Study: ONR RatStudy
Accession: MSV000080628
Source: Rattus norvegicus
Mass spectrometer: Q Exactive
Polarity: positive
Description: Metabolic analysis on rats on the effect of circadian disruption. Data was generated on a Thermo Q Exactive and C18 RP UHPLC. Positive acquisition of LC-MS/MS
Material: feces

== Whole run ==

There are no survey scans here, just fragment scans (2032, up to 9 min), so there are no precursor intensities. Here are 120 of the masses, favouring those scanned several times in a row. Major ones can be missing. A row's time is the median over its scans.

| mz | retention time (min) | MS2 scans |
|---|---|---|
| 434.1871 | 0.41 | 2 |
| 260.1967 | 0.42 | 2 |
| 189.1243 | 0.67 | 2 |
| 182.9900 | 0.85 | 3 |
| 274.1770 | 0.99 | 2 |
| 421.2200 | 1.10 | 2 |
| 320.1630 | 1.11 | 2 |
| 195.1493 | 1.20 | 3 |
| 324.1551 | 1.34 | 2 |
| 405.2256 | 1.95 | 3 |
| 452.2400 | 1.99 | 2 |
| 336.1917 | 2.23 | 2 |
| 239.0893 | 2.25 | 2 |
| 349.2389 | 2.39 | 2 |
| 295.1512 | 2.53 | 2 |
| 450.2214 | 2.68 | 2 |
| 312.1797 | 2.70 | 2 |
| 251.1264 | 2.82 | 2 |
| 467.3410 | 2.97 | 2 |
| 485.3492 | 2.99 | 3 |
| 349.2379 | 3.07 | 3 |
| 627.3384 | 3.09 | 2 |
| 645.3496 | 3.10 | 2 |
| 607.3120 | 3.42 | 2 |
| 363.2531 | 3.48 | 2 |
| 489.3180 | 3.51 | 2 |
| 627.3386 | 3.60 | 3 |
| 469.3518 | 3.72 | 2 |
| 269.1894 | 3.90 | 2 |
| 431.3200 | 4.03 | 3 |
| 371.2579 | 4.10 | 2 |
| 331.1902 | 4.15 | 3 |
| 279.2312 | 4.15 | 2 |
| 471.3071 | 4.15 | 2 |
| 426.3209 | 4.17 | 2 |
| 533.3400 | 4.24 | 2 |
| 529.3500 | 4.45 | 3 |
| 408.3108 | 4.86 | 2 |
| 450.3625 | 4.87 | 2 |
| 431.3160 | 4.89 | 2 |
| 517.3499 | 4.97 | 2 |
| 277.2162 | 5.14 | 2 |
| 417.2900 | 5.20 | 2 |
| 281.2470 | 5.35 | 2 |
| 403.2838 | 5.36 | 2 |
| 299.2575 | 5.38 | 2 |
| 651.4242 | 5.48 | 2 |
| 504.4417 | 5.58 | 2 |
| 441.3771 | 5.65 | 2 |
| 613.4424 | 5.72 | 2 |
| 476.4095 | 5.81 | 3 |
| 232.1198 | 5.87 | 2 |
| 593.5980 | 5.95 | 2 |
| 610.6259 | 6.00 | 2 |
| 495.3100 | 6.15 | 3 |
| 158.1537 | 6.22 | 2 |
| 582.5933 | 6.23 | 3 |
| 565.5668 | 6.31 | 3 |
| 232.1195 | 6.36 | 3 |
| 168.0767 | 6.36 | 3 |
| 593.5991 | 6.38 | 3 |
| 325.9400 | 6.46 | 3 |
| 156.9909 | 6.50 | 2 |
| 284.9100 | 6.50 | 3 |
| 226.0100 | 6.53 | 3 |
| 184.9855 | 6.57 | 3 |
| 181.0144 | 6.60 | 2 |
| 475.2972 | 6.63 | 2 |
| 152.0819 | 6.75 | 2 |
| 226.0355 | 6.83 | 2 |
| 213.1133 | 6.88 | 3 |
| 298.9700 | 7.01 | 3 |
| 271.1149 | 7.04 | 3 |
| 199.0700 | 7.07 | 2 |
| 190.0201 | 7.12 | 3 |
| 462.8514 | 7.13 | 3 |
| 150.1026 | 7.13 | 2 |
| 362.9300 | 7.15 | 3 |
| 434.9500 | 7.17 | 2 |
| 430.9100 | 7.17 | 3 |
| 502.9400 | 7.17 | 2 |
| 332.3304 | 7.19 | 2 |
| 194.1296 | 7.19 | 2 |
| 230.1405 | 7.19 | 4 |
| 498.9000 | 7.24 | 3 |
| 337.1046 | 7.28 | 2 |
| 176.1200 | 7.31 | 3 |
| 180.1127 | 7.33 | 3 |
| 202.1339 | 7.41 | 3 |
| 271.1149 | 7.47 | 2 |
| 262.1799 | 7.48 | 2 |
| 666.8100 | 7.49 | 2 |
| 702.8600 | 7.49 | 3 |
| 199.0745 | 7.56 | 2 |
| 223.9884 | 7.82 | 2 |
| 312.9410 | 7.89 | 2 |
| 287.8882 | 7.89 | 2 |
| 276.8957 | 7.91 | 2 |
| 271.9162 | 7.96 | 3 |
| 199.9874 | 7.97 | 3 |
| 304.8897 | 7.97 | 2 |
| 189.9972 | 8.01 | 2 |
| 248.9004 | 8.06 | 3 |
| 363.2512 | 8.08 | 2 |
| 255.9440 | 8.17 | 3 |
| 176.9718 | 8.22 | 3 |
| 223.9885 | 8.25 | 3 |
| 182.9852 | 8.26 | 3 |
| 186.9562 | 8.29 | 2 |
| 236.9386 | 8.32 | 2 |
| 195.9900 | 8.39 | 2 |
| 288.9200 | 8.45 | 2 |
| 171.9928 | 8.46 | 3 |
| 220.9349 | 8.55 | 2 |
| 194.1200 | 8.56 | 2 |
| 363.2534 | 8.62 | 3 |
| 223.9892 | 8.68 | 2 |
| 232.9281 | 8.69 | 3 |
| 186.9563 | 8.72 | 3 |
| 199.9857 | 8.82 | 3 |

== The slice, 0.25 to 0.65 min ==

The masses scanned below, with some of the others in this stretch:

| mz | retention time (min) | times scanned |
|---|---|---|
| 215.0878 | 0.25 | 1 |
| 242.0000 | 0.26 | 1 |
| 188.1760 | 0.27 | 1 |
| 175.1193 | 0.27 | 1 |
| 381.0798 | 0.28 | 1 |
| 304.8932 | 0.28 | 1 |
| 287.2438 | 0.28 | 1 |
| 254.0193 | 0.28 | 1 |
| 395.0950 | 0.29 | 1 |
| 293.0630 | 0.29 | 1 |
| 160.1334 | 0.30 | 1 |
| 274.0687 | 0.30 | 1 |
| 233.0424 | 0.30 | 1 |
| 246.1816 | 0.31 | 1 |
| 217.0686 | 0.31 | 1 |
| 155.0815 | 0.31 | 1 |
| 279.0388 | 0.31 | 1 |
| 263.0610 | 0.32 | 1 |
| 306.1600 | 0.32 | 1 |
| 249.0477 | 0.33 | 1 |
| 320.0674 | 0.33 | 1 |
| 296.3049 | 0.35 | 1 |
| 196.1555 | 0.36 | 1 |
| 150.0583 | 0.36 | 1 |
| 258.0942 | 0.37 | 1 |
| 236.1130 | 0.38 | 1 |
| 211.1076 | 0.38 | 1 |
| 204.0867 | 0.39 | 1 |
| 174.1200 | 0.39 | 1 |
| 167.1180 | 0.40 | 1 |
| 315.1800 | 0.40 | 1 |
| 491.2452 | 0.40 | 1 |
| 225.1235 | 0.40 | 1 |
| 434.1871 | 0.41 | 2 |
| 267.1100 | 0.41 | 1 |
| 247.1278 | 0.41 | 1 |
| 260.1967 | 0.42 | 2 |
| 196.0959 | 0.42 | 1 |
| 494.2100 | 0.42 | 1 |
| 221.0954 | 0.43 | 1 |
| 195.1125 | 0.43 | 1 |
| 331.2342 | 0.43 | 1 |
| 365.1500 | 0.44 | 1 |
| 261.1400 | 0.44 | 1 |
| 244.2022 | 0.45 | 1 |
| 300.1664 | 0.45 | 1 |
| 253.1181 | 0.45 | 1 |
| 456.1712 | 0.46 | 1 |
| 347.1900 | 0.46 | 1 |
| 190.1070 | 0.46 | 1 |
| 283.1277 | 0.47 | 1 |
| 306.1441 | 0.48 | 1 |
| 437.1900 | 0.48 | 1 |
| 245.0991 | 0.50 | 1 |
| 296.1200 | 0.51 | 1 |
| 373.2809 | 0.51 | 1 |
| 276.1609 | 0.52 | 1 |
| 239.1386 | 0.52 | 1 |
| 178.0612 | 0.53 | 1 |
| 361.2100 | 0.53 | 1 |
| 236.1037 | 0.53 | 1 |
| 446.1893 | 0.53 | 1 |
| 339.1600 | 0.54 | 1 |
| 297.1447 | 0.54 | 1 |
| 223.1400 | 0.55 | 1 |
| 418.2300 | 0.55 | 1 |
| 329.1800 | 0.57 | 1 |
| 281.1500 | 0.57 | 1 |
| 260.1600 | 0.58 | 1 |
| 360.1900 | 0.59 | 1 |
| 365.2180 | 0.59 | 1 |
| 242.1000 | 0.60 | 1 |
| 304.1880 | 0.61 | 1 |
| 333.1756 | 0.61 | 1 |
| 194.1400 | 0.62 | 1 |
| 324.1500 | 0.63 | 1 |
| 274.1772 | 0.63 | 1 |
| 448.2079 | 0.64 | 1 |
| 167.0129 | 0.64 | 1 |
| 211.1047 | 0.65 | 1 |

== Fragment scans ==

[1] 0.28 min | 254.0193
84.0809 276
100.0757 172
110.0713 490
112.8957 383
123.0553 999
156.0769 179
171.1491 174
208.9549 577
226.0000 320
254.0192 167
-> No formula scored well. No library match.

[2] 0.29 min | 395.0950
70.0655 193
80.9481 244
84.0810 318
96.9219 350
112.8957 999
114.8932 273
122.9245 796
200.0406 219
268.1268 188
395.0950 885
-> Low-mass fragments fit 84.0810 C5H10N+, 70.0655 C4H8N+. No formula scored well. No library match.

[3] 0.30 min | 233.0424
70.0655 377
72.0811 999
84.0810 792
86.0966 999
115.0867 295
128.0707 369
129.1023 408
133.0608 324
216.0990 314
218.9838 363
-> Low-mass fragments fit 84.0810 C5H10N+, 72.0811 C4H10N+, 70.0655 C4H8N+. No formula scored well. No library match.

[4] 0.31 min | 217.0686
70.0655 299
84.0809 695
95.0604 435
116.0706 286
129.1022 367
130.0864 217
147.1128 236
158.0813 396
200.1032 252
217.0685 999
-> Low-mass fragments fit 95.0604 C5H7N2+, 70.0655 C4H8N+. No formula scored well. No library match.

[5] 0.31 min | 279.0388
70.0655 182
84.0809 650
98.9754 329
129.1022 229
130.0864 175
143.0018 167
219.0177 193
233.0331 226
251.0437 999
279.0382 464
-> Likely metal adduct ion. Confidence 0.51.

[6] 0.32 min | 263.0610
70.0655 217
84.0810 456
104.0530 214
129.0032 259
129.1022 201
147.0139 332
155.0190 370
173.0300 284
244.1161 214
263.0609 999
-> Low-mass fragments fit 70.0655 C4H8N+. No formula scored well. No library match.

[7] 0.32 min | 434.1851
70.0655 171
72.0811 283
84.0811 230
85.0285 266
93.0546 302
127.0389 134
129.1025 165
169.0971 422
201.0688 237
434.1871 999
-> Ion formula probably C15H32NO13+. A better scan would help confirm this. Confidence 0.88.
Peak assignments: 85.0285 C4H5O2+; 93.0546 C3H9O3+; 127.0389 C6H7O3+; 434.1871 C15H32NO13+ (precursor)

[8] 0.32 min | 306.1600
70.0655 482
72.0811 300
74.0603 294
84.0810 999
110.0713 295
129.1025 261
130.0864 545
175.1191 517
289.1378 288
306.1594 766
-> Low-mass fragments fit 84.0810 C5H10N+, 74.0603 C3H8NO+, 72.0811 C4H10N+, 70.0655 C4H8N+. No formula scored well. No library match.

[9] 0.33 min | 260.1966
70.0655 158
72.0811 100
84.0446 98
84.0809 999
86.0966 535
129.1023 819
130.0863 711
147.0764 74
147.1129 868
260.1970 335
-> Ion C12H26N3O3+, likely [M+H]+ of C12H25N3O3; structure open. Confidence 0.96. Class: Carboxylic acids and derivatives.
Candidates for C12H25N3O3 [M+H]+, with the chance of each: 0.20 isoleucyl-lysine, CCC(C)C(N)C(=O)NC(CCCCN)C(=O)O; 0.12 leucyllysine, CC(C)CC(N)C(=O)NC(CCCCN)C(=O)O; 0.68 none of these
Peak assignments: 70.0655 C4H8N+; 72.0811 C4H10N+; 84.0446 C4H6NO+; 84.0809 C5H10N+; 86.0966 C5H12N+; 129.1023 C6H13N2O+; 130.0863 C6H12NO2+; 147.0764 C5H11N2O3+; 147.1129 C6H15N2O2+; 260.1970 C12H26N3O3+ (precursor)

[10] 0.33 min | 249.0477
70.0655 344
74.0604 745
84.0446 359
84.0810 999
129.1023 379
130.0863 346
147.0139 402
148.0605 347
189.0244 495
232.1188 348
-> Low-mass fragments fit 84.0446 C4H6NO+, 74.0604 C3H8NO+, 70.0655 C4H8N+. No formula scored well. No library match.

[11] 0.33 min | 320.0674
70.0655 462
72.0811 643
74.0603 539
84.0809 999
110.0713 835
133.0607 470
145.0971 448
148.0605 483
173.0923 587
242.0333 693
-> Low-mass fragments fit 145.0971 C6H13N2O2+, 84.0809 C5H10N+, 74.0603 C3H8NO+, 72.0811 C4H10N+, 70.0655 C4H8N+. No formula scored well. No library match.

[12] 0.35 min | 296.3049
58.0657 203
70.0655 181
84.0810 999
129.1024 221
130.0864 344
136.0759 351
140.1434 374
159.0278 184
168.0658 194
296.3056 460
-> Ion C18H38N3+, likely [M+H]+ of C18H37N3; structure open. A better scan would help confirm this. Confidence 0.81.
Candidates for C18H37N3 [M+H]+, with the chance of each: 0.33 CC1(C)CC(NC2CC(C)(C)NC(C)(C)C2)CC(C)(C)N1; 0.67 none of these
Peak assignments: 58.0657 C3H8N+; 70.0655 C4H8N+; 84.0810 C5H10N+; 140.1434 C9H18N+; 296.3056 C18H38N3+ (precursor)

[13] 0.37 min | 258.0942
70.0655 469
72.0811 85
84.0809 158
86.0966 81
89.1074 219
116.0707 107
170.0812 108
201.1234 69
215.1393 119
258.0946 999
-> [M+Na]+ of C9H17NO6; a weak lead is Methyl 2-acetamido-2-deoxy-glucopyranoside, COC1OC(CO)C(O)C(O)C1NC(C)=O or something close to it. Confidence 0.64. Class: Organooxygen compounds. This ion alone may not settle the call.
Peak assignments: 70.0655 C4H8N+; 72.0811 C4H10N+; 84.0809 C5H10N+; 86.0966 C5H12N+; 116.0707 C5H10NO2+; 170.0812 C8H12NO3+; 258.0946 C9H17NNaO6+ (precursor)

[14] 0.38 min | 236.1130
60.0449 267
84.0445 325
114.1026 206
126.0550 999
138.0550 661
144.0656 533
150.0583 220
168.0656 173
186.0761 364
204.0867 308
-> Comes out with scan 13, and the two masses fit one molecule, C9H17NO6, as [M+Na]+ there and [M+H]+ here. [M+H]+ of C9H17NO6; probably Methyl 2-acetamido-2-deoxy-glucopyranoside, COC1OC(CO)C(O)C(O)C1NC(C)=O or a near isomer. Confidence 0.82.
Candidates for C9H17NO6 [M+H]+, with the chance of each: 0.29 Methyl 2-acetamido-2-deoxy-glucopyranoside, COC1OC(CO)C(O)C(O)C1NC(C)=O; 0.04 COC1OC(CO)C(O)C(NC(C)=O)C1O; 0.03 COC1OC(C(O)CO)C(O)C1NC(C)=O; 0.64 none of these
Peak assignments: 60.0449 C2H6NO+; 84.0445 C4H6NO+; 126.0550 C6H8NO2+; 138.0550 C7H8NO2+; 144.0656 C6H10NO3+ (C3H8O3 lost); 168.0656 C8H10NO3+; 186.0761 C8H12NO4+; 204.0867 C8H14NO5+ (CH4O lost)

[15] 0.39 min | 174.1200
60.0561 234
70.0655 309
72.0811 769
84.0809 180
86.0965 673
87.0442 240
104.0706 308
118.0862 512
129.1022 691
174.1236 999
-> No formula scored well. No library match.

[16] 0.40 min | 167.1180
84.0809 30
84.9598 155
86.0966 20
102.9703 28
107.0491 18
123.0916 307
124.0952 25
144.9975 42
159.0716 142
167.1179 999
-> Ion formula probably C9H15N2O+.

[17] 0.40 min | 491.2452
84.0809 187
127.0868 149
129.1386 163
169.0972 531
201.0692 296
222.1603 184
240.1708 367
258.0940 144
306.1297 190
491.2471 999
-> Low-mass fragments fit 129.1386 C7H17N2+, 84.0809 C5H10N+. No formula scored well. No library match.

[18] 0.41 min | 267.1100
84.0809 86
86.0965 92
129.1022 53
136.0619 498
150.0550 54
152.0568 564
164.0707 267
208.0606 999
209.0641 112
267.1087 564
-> Ion formula probably C11H15N4O4+. The call may need more than this one scan. Confidence 0.64.
Candidates for C11H14N4O4 [M+H]+, with the chance of each: 0.34 O=C1CCC(C(=O)NC(Cc2cnc[nH]2)C(=O)O)N1; 0.66 none of these
Peak assignments: 84.0809 C5H10N+; 86.0965 C5H12N+; 150.0550 C8H8NO2+; 164.0707 C9H10NO2+; 208.0606 C10H10NO4+ (CH5N3 lost); 267.1087 C11H15N4O4+ (precursor)

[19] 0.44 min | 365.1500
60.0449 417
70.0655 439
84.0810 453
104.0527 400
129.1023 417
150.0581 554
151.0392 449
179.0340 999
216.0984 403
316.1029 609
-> Ion C13H25N4O6S+, likely [M+H]+ of C13H24N4O6S; structure open. A better scan would help confirm this. Confidence 0.83.
Candidates for C13H24N4O6S [M+H]+, with the chance of each: 0.39 Asn-Thr-Met, CSCCC(NC(=O)C(NC(=O)C(N)CC(N)=O)C(C)O)C(=O)O; 0.61 none of these
Peak assignments: 60.0449 C2H6NO+; 70.0655 C4H8N+; 84.0810 C5H10N+; 104.0527 C4H10NS+; 129.1023 C6H13N2O+; 150.0581 C5H12NO2S+; 151.0392 C8H7O3+; 179.0340 C9H7O4+; 216.0984 C8H14N3O4+

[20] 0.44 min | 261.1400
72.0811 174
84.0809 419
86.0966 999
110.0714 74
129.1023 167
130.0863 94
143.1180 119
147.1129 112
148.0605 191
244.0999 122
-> Low-mass fragments fit 147.1129 C6H15N2O2+, 86.0966 C5H12N+, 84.0809 C5H10N+, 72.0811 C4H10N+. Candidate ion formulas, none certain: C18H17N2+ 0.15. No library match.

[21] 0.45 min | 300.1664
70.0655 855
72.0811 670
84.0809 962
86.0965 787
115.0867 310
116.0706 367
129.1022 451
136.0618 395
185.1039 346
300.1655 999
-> Ion formula probably C12H22N5O4+. Confidence 0.61.
Peak assignments: 70.0655 C4H8N+; 72.0811 C4H10N+; 84.0809 C5H10N+; 86.0965 C5H12N+; 115.0867 C5H11N2O+; 116.0706 C5H10NO2+; 129.1022 C6H13N2O+; 136.0618 C5H6N5+; 185.1039 C7H13N4O2+; 300.1655 C12H22N5O4+ (precursor)

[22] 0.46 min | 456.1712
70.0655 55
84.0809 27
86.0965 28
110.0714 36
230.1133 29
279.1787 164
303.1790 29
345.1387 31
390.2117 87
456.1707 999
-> Ion C17H31N5NaO4S2+, likely [M+Na]+ of C17H31N5O4S2; structure open. This ion alone may not settle the call. Confidence 0.81.
Peak assignments: 70.0655 C4H8N+; 84.0809 C5H10N+; 86.0965 C5H12N+; 110.0714 C5H8N3+; 230.1133 C9H16N3O4+; 279.1787 C12H24N4NaO2+; 303.1790 C14H24N4NaO2+; 345.1387 C12H26N4NaO2S2+; 390.2117 C17H29N5NaO4+ (H2S2 lost); 456.1707 C17H31N5NaO4S2+ (precursor)

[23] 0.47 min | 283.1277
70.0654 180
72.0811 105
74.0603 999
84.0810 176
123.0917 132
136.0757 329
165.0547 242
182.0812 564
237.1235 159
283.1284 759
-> [M+H]+ of C13H18N2O5; probably Thr-Tyr, CC(O)C(N)C(=O)NC(Cc1ccc(O)cc1)C(=O)O or a near isomer. Confidence 0.74.
Peak assignments: 70.0654 C4H8N+; 72.0811 C4H10N+; 74.0603 C3H8NO+; 84.0810 C5H10N+; 123.0917 C7H11N2+; 136.0757 C8H10NO+; 165.0547 C9H9O3+; 182.0812 C9H12NO3+; 237.1235 C12H17N2O3+ (CH2O2 lost); 283.1284 C13H19N2O5+ (precursor)

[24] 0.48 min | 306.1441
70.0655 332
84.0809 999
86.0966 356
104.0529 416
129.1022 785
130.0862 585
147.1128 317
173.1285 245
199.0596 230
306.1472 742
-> Ion formula probably C15H20N3O4+. This ion alone may not settle the call. Confidence 0.84.
Peak assignments: 70.0655 C4H8N+; 84.0809 C5H10N+; 86.0966 C5H12N+; 129.1022 C6H13N2O+; 130.0862 C6H12NO2+; 147.1128 C6H15N2O2+; 199.0596 C7H9N3O4+•; 306.1472 C15H20N3O4+ (precursor)

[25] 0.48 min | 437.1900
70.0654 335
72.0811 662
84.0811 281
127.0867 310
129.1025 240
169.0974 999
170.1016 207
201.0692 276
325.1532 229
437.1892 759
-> Low-mass fragments fit 84.0811 C5H10N+, 72.0811 C4H10N+, 70.0654 C4H8N+. No formula scored well. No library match.

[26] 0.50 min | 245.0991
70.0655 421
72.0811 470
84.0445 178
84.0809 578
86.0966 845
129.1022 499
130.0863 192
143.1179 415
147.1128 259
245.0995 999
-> Low-mass fragments fit 86.0966 C5H12N+, 84.0809 C5H10N+, 84.0445 C4H6NO+. No formula scored well. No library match.

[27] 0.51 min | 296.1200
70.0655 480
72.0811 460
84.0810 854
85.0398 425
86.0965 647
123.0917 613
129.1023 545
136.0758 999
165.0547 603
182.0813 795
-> Low-mass fragments fit 123.0917 C7H11N2+, 86.0965 C5H12N+, 85.0398 C3H5N2O+, 84.0810 C5H10N+, 72.0811 C4H10N+, 70.0655 C4H8N+. No formula scored well. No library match.

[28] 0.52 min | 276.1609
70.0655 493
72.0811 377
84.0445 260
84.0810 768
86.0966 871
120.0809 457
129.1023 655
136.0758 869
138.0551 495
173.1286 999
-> Low-mass fragments fit 120.0809 C8H10N+, 86.0966 C5H12N+, 84.0810 C5H10N+, 84.0445 C4H6NO+, 72.0811 C4H10N+, 70.0655 C4H8N+. No formula scored well. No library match.

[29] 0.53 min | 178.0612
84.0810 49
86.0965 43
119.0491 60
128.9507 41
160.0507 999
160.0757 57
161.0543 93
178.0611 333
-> Ion C8H8N3O2+, likely [M+H]+ of C8H7N3O2; structure open. Confidence 0.74.
Peak assignments: 160.0507 C8H6N3O+ (H2O lost); 178.0611 C8H8N3O2+ (precursor)

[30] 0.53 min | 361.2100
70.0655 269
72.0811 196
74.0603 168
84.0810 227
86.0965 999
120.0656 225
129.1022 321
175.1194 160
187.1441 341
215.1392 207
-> [M+H]+ of C15H28N4O6; a weak lead is Leu-Gln-Thr, CC(C)CC(N)C(=O)NC(CCC(N)=O)C(=O)NC(C(=O)O)C(C)O or something close to it. Confidence 0.52.
Candidates for C15H28N4O6 [M+H]+, with the chance of each: 0.33 Leu-Gln-Thr, CC(C)CC(N)C(=O)NC(CCC(N)=O)C(=O)NC(C(=O)O)C(C)O; 0.05 Leu-Thr-Gln, CC(C)CC(N)C(=O)NC(C(=O)NC(CCC(N)=O)C(=O)O)C(C)O; 0.05 Ile-Gln-Thr, CCC(C)C(N)C(=O)NC(CCC(N)=O)C(=O)NC(C(=O)O)C(C)O; 0.57 none of these
Peak assignments: 70.0655 C4H8N+; 72.0811 C4H10N+; 74.0603 C3H8NO+; 84.0810 C5H10N+; 86.0965 C5H12N+; 120.0656 C4H10NO3+; 129.1022 C6H13N2O+; 175.1194 C6H15N4O2+; 187.1441 C9H19N2O2+; 215.1392 C10H19N2O3+

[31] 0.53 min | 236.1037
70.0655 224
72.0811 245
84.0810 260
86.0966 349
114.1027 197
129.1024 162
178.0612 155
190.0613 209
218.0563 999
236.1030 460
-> Composition C11H14N3O3+; not identified further. A better scan would help confirm this.

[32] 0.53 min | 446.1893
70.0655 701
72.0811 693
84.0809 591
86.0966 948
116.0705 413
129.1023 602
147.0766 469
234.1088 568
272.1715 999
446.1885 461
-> Ion C17H28N5O9+, likely [M+H]+ of C17H27N5O9; structure open. A better scan would help confirm this. Confidence 0.75.
Peak assignments: 70.0655 C4H8N+; 72.0811 C4H10N+; 84.0809 C5H10N+; 86.0966 C5H12N+; 116.0705 C5H10NO2+; 129.1023 C6H13N2O+; 147.0766 C5H11N2O3+; 234.1088 C8H16N3O5+; 272.1715 C11H22N5O3+; 446.1885 C17H28N5O9+ (precursor)

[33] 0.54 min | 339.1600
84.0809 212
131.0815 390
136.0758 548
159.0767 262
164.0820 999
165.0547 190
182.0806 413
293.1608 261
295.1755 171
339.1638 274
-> Low-mass fragments fit 131.0815 C5H11N2O2+, 84.0809 C5H10N+. No formula scored well. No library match.

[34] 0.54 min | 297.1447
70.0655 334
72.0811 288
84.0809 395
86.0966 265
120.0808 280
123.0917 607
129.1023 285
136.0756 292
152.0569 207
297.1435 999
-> Ion formula probably C14H21N2O5+. The call may need more than this one scan. Confidence 0.63.
Peak assignments: 70.0655 C4H8N+; 72.0811 C4H10N+; 84.0809 C5H10N+; 86.0966 C5H12N+; 120.0808 C8H10N+; 123.0917 C7H11N2+; 129.1023 C6H13N2O+; 136.0756 C8H10NO+; 297.1435 C14H21N2O5+ (precursor)

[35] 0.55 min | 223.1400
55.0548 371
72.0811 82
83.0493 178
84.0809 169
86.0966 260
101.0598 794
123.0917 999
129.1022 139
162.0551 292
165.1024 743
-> Low-mass fragments fit 86.0966 C5H12N+, 84.0809 C5H10N+, 72.0811 C4H10N+. No formula scored well. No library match.

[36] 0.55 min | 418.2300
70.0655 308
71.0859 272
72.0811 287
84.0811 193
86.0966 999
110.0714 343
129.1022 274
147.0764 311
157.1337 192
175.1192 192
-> Low-mass fragments fit 147.0764 C5H11N2O3+, 86.0966 C5H12N+, 84.0811 C5H10N+, 72.0811 C4H10N+, 71.0859 C5H11+, 70.0655 C4H8N+. Candidate ion formulas, none certain: C17H32N5O7+ 0.09. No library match.

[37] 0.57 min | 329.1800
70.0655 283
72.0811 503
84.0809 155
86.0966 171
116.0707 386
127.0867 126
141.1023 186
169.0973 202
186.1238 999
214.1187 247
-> [M+H]+ of C14H24N4O5; a weak lead is Asn-Val-Pro, CC(C)C(NC(=O)C(N)CC(N)=O)C(=O)N1CCCC1C(=O)O or something close to it. Confidence 0.68.
Peak assignments: 70.0655 C4H8N+; 72.0811 C4H10N+; 84.0809 C5H10N+; 86.0966 C5H12N+; 116.0707 C5H10NO2+; 127.0867 C6H11N2O+; 141.1023 C7H13N2O+; 169.0973 C8H13N2O2+; 186.1238 C8H16N3O2+; 214.1187 C9H16N3O3+

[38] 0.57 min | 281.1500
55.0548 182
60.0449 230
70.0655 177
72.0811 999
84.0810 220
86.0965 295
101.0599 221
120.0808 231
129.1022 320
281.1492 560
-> [M+H]+ of C14H20N2O4; probably Val-Tyr, CC(C)C(N)C(=O)NC(Cc1ccc(O)cc1)C(=O)O or a near isomer. Confidence 0.77. Class: Carboxylic acids and derivatives.
Candidates for C14H20N2O4 [M+H]+, with the chance of each: 0.38 Val-Tyr, CC(C)C(N)C(=O)NC(Cc1ccc(O)cc1)C(=O)O; 0.62 none of these
Peak assignments: 55.0548 C4H7+; 60.0449 C2H6NO+; 70.0655 C4H8N+; 72.0811 C4H10N+; 84.0810 C5H10N+; 86.0965 C5H12N+; 101.0599 C5H9O2+; 120.0808 C8H10N+; 129.1022 C6H13N2O+; 281.1492 C14H21N2O4+ (precursor)

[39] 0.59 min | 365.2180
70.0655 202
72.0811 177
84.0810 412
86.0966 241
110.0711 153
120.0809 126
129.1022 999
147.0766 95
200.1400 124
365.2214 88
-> Ion C18H29N4O4+, likely [M+H]+ of C18H28N4O4; structure open. Confidence 0.96.
Candidates for C18H28N4O4 [M+H]+, with the chance of each: 0.05 Ala-Lys-Phe, CC(N)C(=O)NC(CCCCN)C(=O)NC(Cc1ccccc1)C(=O)O; 0.05 Lys-Ala-Phe, CC(NC(=O)C(N)CCCCN)C(=O)NC(Cc1ccccc1)C(=O)O; 0.04 Phe-Ala-Lys, CC(NC(=O)C(N)Cc1ccccc1)C(=O)NC(CCCCN)C(=O)O; 0.03 alanylphenylalanyllysine, CC(N)C(=O)NC(Cc1ccccc1)C(=O)NC(CCCCN)C(=O)O; 0.83 none of these
Peak assignments: 70.0655 C4H8N+; 72.0811 C4H10N+; 84.0810 C5H10N+; 86.0966 C5H12N+; 110.0711 C5H8N3+; 120.0809 C8H10N+; 129.1022 C6H13N2O+; 147.0766 C5H11N2O3+; 200.1400 C9H18N3O2+; 365.2214 C18H29N4O4+ (precursor)

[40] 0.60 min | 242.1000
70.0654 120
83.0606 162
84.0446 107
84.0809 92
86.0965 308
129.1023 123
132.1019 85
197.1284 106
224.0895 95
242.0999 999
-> [M+Na]+ of C9H17NO5, probably pantothenic acid, CC(C)(CO)C(O)C(=O)NCCC(=O)O. Confidence 0.72.
Candidates for C9H17NO5 [M+Na]+, with the chance of each: 0.72 pantothenic acid, CC(C)(CO)C(O)C(=O)NCCC(=O)O; 0.28 none of these
Peak assignments: 70.0654 C4H8N+; 84.0446 C4H6NO+; 84.0809 C5H10N+; 86.0965 C5H12N+; 132.1019 C6H14NO2+; 224.0895 C9H15NNaO4+ (H2O lost); 242.0999 C9H17NNaO5+ (precursor)

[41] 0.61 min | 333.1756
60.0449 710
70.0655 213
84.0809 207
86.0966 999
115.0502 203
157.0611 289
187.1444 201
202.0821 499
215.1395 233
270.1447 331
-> [M+H]+ of C13H24N4O6; a weak lead is Leu-Asn-Ser, CC(C)CC(N)C(=O)NC(CC(N)=O)C(=O)NC(CO)C(=O)O or something close to it. Confidence 0.51.
Peak assignments: 60.0449 C2H6NO+; 70.0655 C4H8N+; 84.0809 C5H10N+; 86.0966 C5H12N+; 115.0502 C4H7N2O2+; 157.0611 C6H9N2O3+; 187.1444 C9H19N2O2+; 202.0821 C7H12N3O4+; 215.1395 C10H19N2O3+; 270.1447 C12H20N3O4+ (CH5NO2 lost)

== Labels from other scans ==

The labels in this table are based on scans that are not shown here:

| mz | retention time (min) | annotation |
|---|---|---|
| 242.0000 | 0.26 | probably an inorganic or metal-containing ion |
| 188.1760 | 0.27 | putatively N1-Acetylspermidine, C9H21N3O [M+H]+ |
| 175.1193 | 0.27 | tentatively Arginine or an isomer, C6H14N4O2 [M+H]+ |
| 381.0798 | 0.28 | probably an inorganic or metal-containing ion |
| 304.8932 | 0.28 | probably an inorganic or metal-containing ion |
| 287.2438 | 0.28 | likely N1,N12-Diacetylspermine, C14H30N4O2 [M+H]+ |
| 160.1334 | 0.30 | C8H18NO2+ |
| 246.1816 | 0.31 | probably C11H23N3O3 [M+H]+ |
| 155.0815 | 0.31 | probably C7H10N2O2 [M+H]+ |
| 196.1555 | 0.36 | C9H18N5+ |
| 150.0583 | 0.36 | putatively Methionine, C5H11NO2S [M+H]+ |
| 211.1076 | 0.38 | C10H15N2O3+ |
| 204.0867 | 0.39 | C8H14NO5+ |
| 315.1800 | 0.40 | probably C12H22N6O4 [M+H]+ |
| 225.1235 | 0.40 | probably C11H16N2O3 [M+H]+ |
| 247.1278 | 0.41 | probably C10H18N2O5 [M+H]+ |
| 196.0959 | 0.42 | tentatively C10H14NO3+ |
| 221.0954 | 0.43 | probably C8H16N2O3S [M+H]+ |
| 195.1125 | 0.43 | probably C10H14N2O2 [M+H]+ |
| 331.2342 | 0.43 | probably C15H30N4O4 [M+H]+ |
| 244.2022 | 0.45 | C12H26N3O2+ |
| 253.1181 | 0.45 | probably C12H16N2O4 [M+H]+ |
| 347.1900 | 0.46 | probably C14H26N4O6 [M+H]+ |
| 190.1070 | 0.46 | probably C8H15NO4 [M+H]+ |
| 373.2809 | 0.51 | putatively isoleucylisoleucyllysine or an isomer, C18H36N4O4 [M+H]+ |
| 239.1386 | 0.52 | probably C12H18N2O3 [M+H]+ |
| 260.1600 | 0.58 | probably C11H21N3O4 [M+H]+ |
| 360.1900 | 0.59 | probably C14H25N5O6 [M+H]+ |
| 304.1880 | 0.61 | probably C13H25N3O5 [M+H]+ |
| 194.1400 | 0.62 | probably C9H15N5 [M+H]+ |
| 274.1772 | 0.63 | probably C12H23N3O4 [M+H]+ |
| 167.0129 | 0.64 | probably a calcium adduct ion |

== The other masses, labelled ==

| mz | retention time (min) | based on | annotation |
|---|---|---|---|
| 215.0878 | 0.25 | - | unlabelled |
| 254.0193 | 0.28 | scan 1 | unlabelled |
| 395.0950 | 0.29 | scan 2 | unlabelled |
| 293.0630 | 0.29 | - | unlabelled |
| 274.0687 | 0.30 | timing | probably [M+K]+ of the molecule that gives 236.1130 (likely Methyl 2-acetamido-2-deoxy-glucopyranoside or an isomer) |
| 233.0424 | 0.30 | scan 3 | unlabelled |
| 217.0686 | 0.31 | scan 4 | unlabelled |
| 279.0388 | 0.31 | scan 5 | probably a metal adduct ion |
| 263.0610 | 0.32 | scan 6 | unlabelled |
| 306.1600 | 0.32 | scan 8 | unlabelled |
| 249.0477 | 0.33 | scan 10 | unlabelled |
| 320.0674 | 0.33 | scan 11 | unlabelled |
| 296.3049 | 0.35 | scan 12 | probably C18H37N3 [M+H]+ |
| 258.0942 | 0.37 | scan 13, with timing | probably [M+Na]+ of the molecule that gives 236.1130 (likely Methyl 2-acetamido-2-deoxy-glucopyranoside or an isomer) |
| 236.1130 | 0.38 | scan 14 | likely Methyl 2-acetamido-2-deoxy-glucopyranoside or an isomer, C9H17NO6 [M+H]+ |
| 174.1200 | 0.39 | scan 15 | unlabelled |
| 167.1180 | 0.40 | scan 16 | tentatively C9H15N2O+ |
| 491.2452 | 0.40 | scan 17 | unlabelled |
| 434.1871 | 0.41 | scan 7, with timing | tentatively C15H32NO13+, though it may just be [M+H]+ of the molecule that gives 456.1712 (C17H31N5O4S2) |
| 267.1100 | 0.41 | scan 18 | tentatively C11H15N4O4+ |
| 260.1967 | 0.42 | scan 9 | probably C12H25N3O3 [M+H]+ |
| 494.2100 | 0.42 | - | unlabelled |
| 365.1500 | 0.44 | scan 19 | probably C13H24N4O6S [M+H]+ |
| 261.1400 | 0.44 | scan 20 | unlabelled |
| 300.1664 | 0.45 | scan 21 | tentatively C12H22N5O4+ |
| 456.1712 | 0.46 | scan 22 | probably C17H31N5O4S2 [M+Na]+ |
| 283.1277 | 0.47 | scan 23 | likely Thr-Tyr or an isomer, C13H18N2O5 [M+H]+ |
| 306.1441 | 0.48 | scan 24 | tentatively C15H20N3O4+ |
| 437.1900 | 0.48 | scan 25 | unlabelled |
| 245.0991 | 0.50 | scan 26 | unlabelled |
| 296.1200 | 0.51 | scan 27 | unlabelled |
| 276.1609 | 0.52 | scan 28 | unlabelled |
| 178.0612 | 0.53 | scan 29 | probably C8H7N3O2 [M+H]+ |
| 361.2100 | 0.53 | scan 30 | tentatively Leu-Gln-Thr or an isomer, C15H28N4O6 [M+H]+ |
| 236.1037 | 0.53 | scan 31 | probably C11H14N3O3+ |
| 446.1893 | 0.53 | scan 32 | probably C17H27N5O9 [M+H]+ |
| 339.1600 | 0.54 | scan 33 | unlabelled |
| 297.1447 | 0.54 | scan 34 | tentatively C14H21N2O5+ |
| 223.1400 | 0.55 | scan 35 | unlabelled |
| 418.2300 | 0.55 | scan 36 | unlabelled |
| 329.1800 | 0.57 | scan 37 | tentatively Asn-Val-Pro or an isomer, C14H24N4O5 [M+H]+ |
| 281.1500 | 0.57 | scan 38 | likely Val-Tyr or an isomer, C14H20N2O4 [M+H]+ |
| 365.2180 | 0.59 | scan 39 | probably C18H28N4O4 [M+H]+ |
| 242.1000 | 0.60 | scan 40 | likely pantothenic acid, C9H17NO5 [M+Na]+ |
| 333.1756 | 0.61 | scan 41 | tentatively Leu-Asn-Ser or an isomer, C13H24N4O6 [M+H]+ |
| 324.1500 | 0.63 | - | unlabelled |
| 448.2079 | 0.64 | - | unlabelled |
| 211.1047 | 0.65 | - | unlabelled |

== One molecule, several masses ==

- At 0.38 min, 3 masses probably come from one molecule, likely Methyl 2-acetamido-2-deoxy-glucopyranoside or an isomer (C9H17NO6): 236.1130 [M+H]+, 258.0942 [M+Na]+ and 274.0687 [M+K]+.